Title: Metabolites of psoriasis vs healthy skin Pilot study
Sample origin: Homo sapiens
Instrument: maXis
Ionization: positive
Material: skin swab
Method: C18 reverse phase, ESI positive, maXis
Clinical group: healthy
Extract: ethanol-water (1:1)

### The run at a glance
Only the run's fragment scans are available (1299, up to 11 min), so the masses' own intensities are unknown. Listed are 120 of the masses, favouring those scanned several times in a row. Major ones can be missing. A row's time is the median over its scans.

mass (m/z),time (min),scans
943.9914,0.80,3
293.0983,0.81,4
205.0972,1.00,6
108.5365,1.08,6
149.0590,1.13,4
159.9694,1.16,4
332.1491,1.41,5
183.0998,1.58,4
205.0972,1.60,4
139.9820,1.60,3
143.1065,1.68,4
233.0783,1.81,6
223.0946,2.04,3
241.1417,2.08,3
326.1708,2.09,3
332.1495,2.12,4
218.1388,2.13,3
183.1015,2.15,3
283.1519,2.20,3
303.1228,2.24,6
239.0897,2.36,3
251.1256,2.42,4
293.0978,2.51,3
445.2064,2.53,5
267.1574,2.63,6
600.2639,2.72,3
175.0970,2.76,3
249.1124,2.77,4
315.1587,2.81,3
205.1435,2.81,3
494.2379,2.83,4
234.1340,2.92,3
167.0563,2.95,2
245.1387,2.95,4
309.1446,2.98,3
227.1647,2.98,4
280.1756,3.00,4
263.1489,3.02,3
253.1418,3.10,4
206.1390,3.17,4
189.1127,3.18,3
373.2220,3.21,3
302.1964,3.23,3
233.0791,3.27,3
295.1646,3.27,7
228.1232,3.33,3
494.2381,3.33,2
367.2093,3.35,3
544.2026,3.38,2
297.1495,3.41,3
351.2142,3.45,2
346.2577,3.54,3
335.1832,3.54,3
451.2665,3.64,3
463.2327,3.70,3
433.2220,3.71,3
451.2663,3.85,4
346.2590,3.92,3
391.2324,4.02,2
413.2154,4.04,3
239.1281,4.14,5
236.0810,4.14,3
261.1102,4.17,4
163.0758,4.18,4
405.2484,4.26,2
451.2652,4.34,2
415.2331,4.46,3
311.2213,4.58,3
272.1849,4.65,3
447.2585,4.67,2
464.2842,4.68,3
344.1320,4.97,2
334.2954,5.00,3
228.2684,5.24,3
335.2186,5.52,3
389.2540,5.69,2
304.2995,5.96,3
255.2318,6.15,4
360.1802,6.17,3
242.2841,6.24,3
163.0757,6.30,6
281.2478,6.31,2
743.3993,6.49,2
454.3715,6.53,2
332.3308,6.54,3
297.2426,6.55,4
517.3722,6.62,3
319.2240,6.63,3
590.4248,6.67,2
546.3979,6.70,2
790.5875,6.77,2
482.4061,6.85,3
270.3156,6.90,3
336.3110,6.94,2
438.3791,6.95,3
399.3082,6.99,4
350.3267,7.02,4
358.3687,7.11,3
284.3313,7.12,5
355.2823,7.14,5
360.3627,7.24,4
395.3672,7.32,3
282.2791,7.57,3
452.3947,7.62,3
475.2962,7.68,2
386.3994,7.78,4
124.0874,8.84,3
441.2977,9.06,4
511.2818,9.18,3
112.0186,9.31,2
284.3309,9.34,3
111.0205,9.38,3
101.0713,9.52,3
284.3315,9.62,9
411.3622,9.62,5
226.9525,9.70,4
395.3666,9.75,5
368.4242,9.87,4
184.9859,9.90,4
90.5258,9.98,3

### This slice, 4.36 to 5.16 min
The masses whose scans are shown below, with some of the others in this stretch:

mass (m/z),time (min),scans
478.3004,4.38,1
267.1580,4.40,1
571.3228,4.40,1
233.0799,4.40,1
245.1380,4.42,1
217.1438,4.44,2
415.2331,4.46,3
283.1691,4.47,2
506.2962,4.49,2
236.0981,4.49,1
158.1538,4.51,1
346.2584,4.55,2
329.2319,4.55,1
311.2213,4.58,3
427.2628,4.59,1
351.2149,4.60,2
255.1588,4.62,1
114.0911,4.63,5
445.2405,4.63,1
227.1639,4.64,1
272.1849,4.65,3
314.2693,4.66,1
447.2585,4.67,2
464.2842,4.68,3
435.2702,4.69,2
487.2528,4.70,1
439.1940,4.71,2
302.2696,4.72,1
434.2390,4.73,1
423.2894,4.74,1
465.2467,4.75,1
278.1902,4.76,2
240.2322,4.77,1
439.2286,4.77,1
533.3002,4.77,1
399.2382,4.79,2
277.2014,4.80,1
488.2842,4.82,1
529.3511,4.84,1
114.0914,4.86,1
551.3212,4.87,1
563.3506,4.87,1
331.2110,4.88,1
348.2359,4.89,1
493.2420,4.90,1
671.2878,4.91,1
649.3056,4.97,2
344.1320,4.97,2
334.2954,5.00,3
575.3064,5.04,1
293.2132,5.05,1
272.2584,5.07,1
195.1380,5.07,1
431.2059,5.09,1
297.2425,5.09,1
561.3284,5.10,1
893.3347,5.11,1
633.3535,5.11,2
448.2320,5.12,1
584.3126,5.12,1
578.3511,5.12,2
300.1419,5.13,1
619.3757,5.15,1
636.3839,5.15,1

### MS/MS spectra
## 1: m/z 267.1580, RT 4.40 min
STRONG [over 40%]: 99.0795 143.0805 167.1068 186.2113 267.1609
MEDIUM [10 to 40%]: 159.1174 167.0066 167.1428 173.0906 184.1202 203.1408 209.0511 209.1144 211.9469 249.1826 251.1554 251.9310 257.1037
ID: Neutral losses: CH2O2 + H2O to 203.1408. Fragments with one fitting formula: 167.1428 C11H19O+, 159.1174 C12H15+. No confident formula. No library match.

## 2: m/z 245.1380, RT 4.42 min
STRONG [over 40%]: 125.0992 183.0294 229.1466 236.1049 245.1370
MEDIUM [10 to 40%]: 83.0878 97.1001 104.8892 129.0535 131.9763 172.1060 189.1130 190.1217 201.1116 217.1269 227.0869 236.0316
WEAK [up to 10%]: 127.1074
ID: Tentative composition C12H21O5+. Possibly formed in the source. Much of the strong signal is not assigned to this ion.

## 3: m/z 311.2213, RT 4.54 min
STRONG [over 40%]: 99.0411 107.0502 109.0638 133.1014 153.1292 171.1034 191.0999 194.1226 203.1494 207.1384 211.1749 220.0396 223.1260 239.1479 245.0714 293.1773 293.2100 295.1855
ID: Neutral losses: H2O to 293.2100. Fragments with one fitting formula: 133.1014 C10H13+. No confident formula. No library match.

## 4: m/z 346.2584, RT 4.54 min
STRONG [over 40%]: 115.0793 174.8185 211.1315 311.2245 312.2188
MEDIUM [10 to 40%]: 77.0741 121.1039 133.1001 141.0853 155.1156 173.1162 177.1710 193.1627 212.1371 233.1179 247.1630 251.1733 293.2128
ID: No confident formula. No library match.

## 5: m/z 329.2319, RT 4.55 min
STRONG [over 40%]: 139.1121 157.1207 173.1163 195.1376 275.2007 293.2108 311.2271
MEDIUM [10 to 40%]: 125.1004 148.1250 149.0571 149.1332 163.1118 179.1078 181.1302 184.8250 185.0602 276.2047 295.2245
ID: Neutral losses: 2 H2O to 293.2108, 3 H2O to 275.2007. Tentative composition C18H33O5+. Much of the strong signal is not assigned to this ion.

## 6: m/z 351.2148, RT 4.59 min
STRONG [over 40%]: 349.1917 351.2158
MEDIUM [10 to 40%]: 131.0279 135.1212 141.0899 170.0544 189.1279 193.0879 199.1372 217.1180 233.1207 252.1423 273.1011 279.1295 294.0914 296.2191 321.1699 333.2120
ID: Tentative composition C18H32NaO5+. This ion alone may not settle the call. Much of the strong signal is not assigned to this ion.

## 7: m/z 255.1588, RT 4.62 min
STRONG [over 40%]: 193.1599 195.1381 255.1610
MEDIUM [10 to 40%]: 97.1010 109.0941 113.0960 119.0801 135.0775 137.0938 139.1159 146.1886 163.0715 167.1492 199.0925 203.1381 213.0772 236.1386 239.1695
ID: Neutral losses: C2H4O2 to 195.1381. Fragments with one fitting formula: 113.0960 C7H13O+, 97.1010 C7H13+. No confident formula. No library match.

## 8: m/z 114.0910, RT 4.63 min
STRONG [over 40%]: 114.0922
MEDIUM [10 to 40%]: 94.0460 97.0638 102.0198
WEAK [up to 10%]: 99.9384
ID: Neutral losses: NH3 to 97.0638. Composition C6H12NO+; not identified further. A better scan would help confirm this.

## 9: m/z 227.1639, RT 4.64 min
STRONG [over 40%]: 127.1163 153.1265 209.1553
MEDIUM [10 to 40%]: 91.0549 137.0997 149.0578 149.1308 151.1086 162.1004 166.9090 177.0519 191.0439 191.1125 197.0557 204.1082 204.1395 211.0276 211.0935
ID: Composition C13H23O3+; not identified further. A better scan would help confirm this. Much of the strong signal is not assigned to this ion.

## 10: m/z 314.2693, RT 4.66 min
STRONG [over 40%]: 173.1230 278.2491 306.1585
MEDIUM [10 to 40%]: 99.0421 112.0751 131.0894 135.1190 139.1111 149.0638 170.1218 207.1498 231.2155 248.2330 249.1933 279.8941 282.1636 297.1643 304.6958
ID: Composition C18H36NO3+; not identified further. Much of the strong signal is not assigned to this ion.

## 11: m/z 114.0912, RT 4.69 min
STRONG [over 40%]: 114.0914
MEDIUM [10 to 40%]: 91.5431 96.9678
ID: Composition C6H12NO+; not identified further. A better scan would help confirm this.

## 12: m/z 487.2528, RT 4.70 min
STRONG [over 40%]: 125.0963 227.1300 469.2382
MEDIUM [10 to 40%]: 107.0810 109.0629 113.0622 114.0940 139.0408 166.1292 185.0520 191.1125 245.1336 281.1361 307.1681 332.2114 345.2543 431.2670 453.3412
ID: Fragments with one fitting formula: 125.0963 C8H13O+, 107.0810 C3H11N2O2+. No confident formula. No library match.

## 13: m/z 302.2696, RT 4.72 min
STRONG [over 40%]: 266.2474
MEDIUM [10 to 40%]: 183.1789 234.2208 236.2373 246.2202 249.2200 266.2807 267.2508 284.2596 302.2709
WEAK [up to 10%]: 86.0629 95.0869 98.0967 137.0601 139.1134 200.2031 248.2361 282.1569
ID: Fragments: 284.2596 C17H34NO2+, 266.2474 C17H32NO+, 234.2208 C16H28N+. Composition C17H36NO3+; not identified further.
Possible structures for C17H35NO3 [M+H]+ (probability): 2-(hydroxymethyl)-6-undecylpiperidine-3,4-diol, CCCCCCCCCCCC1CC(O)C(O)C(CO)N1 (4%) | 2-dodecyl-5-(hydroxymethyl)pyrrolidine-3,4-diol, CCCCCCCCCCCCC1NC(CO)C(O)C1O (4%) | 2-(1-hydroxytridecyl)pyrrolidine-3,4-diol, CCCCCCCCCCCCC(O)C1NCC(O)C1O (3%) | none of these (89%)

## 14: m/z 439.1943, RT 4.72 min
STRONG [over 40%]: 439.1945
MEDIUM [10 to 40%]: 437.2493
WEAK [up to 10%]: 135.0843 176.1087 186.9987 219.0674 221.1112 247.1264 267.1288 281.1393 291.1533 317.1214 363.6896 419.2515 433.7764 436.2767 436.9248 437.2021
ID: Tentative composition C20H32NaO9+. This ion alone may not settle the call.

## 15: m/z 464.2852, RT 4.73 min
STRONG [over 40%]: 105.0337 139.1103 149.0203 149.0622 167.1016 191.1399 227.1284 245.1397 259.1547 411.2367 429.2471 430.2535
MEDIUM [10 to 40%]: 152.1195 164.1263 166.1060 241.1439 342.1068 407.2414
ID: Neutral losses: H2O + NH3 to 429.2471. No confident formula. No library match.

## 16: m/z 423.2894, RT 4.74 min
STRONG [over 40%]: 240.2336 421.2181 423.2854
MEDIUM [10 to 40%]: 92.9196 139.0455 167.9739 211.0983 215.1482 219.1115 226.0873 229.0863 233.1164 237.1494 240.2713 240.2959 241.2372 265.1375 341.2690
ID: No confident formula. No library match.

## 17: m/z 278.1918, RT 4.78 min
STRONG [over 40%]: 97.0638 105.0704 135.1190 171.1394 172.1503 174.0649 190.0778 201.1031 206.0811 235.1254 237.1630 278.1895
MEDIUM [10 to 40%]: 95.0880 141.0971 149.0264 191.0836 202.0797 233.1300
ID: Tentative composition C20H24N+. A better scan would help confirm this. Much of the strong signal is not assigned to this ion.

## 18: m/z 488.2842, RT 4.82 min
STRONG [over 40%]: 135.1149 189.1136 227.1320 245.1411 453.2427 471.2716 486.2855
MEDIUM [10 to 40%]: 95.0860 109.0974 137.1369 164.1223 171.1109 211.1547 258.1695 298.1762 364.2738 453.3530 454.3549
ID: Fragments with one fitting formula: 95.0860 C7H11+. No confident formula. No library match.

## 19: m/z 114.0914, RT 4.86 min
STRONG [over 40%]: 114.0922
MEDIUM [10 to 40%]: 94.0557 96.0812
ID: Neutral losses: H2O to 96.0812. Ion C6H12NO+, likely [M+H]+ of C6H11NO; structure open. A better scan would help confirm this.

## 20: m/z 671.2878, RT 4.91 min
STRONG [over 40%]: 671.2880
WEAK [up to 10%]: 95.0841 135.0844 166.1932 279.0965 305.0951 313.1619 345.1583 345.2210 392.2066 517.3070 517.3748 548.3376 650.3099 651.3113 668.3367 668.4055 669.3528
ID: Tentative composition C30H48NaO15+. This ion alone may not settle the call.

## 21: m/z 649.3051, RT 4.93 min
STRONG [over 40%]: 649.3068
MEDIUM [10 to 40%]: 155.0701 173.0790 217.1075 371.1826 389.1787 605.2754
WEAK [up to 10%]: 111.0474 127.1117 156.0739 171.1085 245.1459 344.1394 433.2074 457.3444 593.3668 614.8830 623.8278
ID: Tentative composition C30H49O15+. This ion alone may not settle the call.

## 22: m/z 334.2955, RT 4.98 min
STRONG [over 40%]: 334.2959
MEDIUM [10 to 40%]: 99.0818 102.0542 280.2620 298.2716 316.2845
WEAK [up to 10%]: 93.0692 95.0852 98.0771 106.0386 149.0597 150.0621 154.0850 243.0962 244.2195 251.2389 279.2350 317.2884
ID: Neutral losses: H2O to 316.2845. Tentative composition C18H40NO4+.

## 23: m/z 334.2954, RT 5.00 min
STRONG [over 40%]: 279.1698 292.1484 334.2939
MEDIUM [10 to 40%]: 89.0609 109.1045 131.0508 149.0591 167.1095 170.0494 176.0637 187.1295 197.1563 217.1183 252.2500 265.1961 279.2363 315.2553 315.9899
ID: Tentative composition C18H40NO4+. A better scan would help confirm this. Much of the strong signal is not assigned to this ion.

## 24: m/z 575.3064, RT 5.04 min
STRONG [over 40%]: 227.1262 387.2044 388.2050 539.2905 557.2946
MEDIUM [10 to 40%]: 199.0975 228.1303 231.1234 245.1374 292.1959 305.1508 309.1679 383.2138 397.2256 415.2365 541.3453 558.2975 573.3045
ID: Neutral losses: H2O to 557.2946. No confident formula. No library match.

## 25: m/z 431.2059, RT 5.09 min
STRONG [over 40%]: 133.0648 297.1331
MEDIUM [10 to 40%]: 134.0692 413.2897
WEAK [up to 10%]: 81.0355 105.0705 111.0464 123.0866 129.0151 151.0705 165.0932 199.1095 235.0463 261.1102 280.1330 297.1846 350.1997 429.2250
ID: Tentative composition C24H31O7+. A better scan would help confirm this.

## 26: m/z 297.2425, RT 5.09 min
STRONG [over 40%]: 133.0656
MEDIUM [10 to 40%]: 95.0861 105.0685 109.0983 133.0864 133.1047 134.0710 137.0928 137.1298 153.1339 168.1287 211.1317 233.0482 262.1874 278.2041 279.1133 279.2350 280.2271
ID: Composition C18H33O3+; not identified further. Much of the strong signal is not assigned to this ion.

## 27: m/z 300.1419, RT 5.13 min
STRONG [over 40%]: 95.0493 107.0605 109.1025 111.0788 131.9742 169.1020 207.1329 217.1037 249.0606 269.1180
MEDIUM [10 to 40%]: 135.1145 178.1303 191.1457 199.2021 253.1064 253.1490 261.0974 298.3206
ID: Fragments with one fitting formula: 107.0605 C6H7N2+, 95.0493 C6H7O+. No confident formula. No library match.

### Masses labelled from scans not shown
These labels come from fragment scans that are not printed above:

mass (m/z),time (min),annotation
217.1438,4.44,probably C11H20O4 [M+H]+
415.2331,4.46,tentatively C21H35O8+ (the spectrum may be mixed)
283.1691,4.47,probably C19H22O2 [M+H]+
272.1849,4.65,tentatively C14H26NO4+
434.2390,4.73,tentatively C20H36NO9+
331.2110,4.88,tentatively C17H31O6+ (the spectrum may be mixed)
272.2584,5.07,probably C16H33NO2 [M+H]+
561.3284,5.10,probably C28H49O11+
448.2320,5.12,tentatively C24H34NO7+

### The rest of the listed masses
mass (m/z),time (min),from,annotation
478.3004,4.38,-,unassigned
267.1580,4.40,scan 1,unassigned
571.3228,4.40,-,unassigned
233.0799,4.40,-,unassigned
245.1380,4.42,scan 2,tentatively C12H21O5+ (the spectrum may be mixed)
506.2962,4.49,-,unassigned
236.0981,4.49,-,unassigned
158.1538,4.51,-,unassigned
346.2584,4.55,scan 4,unassigned
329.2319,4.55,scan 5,tentatively C18H33O5+ (the spectrum may be mixed)
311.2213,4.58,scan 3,unassigned
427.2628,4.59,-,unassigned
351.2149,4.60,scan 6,tentatively C18H32NaO5+ (the spectrum may be mixed)
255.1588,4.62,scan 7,unassigned
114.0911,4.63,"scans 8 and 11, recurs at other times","probably C6H12NO+ (perhaps background, or a peak's tail)"
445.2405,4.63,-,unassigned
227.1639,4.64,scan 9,probably C13H23O3+ (the spectrum may be mixed)
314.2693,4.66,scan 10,probably C18H36NO3+ (the spectrum may be mixed)
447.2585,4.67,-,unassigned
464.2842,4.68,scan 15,unassigned
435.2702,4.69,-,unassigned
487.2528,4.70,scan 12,unassigned
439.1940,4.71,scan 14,tentatively C20H32NaO9+
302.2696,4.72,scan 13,C17H36NO3+
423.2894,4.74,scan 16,unassigned
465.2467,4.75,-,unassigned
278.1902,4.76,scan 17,tentatively C20H24N+ (the spectrum may be mixed)
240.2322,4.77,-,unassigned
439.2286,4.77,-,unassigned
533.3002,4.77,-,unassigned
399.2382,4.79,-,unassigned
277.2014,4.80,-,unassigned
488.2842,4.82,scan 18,unassigned
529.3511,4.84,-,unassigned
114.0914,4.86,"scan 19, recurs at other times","probably C6H11NO [M+H]+ (perhaps background, or a peak's tail)"
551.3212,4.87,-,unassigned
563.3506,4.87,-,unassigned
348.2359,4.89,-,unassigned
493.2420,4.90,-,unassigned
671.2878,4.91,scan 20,tentatively C30H48NaO15+
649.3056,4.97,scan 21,tentatively C30H49O15+
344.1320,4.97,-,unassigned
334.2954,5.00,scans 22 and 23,tentatively C18H40NO4+
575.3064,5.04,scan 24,unassigned
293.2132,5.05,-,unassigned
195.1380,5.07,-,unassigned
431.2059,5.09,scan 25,tentatively C24H31O7+
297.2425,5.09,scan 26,probably C18H33O3+ (the spectrum may be mixed)
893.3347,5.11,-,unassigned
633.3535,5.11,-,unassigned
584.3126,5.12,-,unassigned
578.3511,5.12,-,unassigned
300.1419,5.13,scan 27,unassigned
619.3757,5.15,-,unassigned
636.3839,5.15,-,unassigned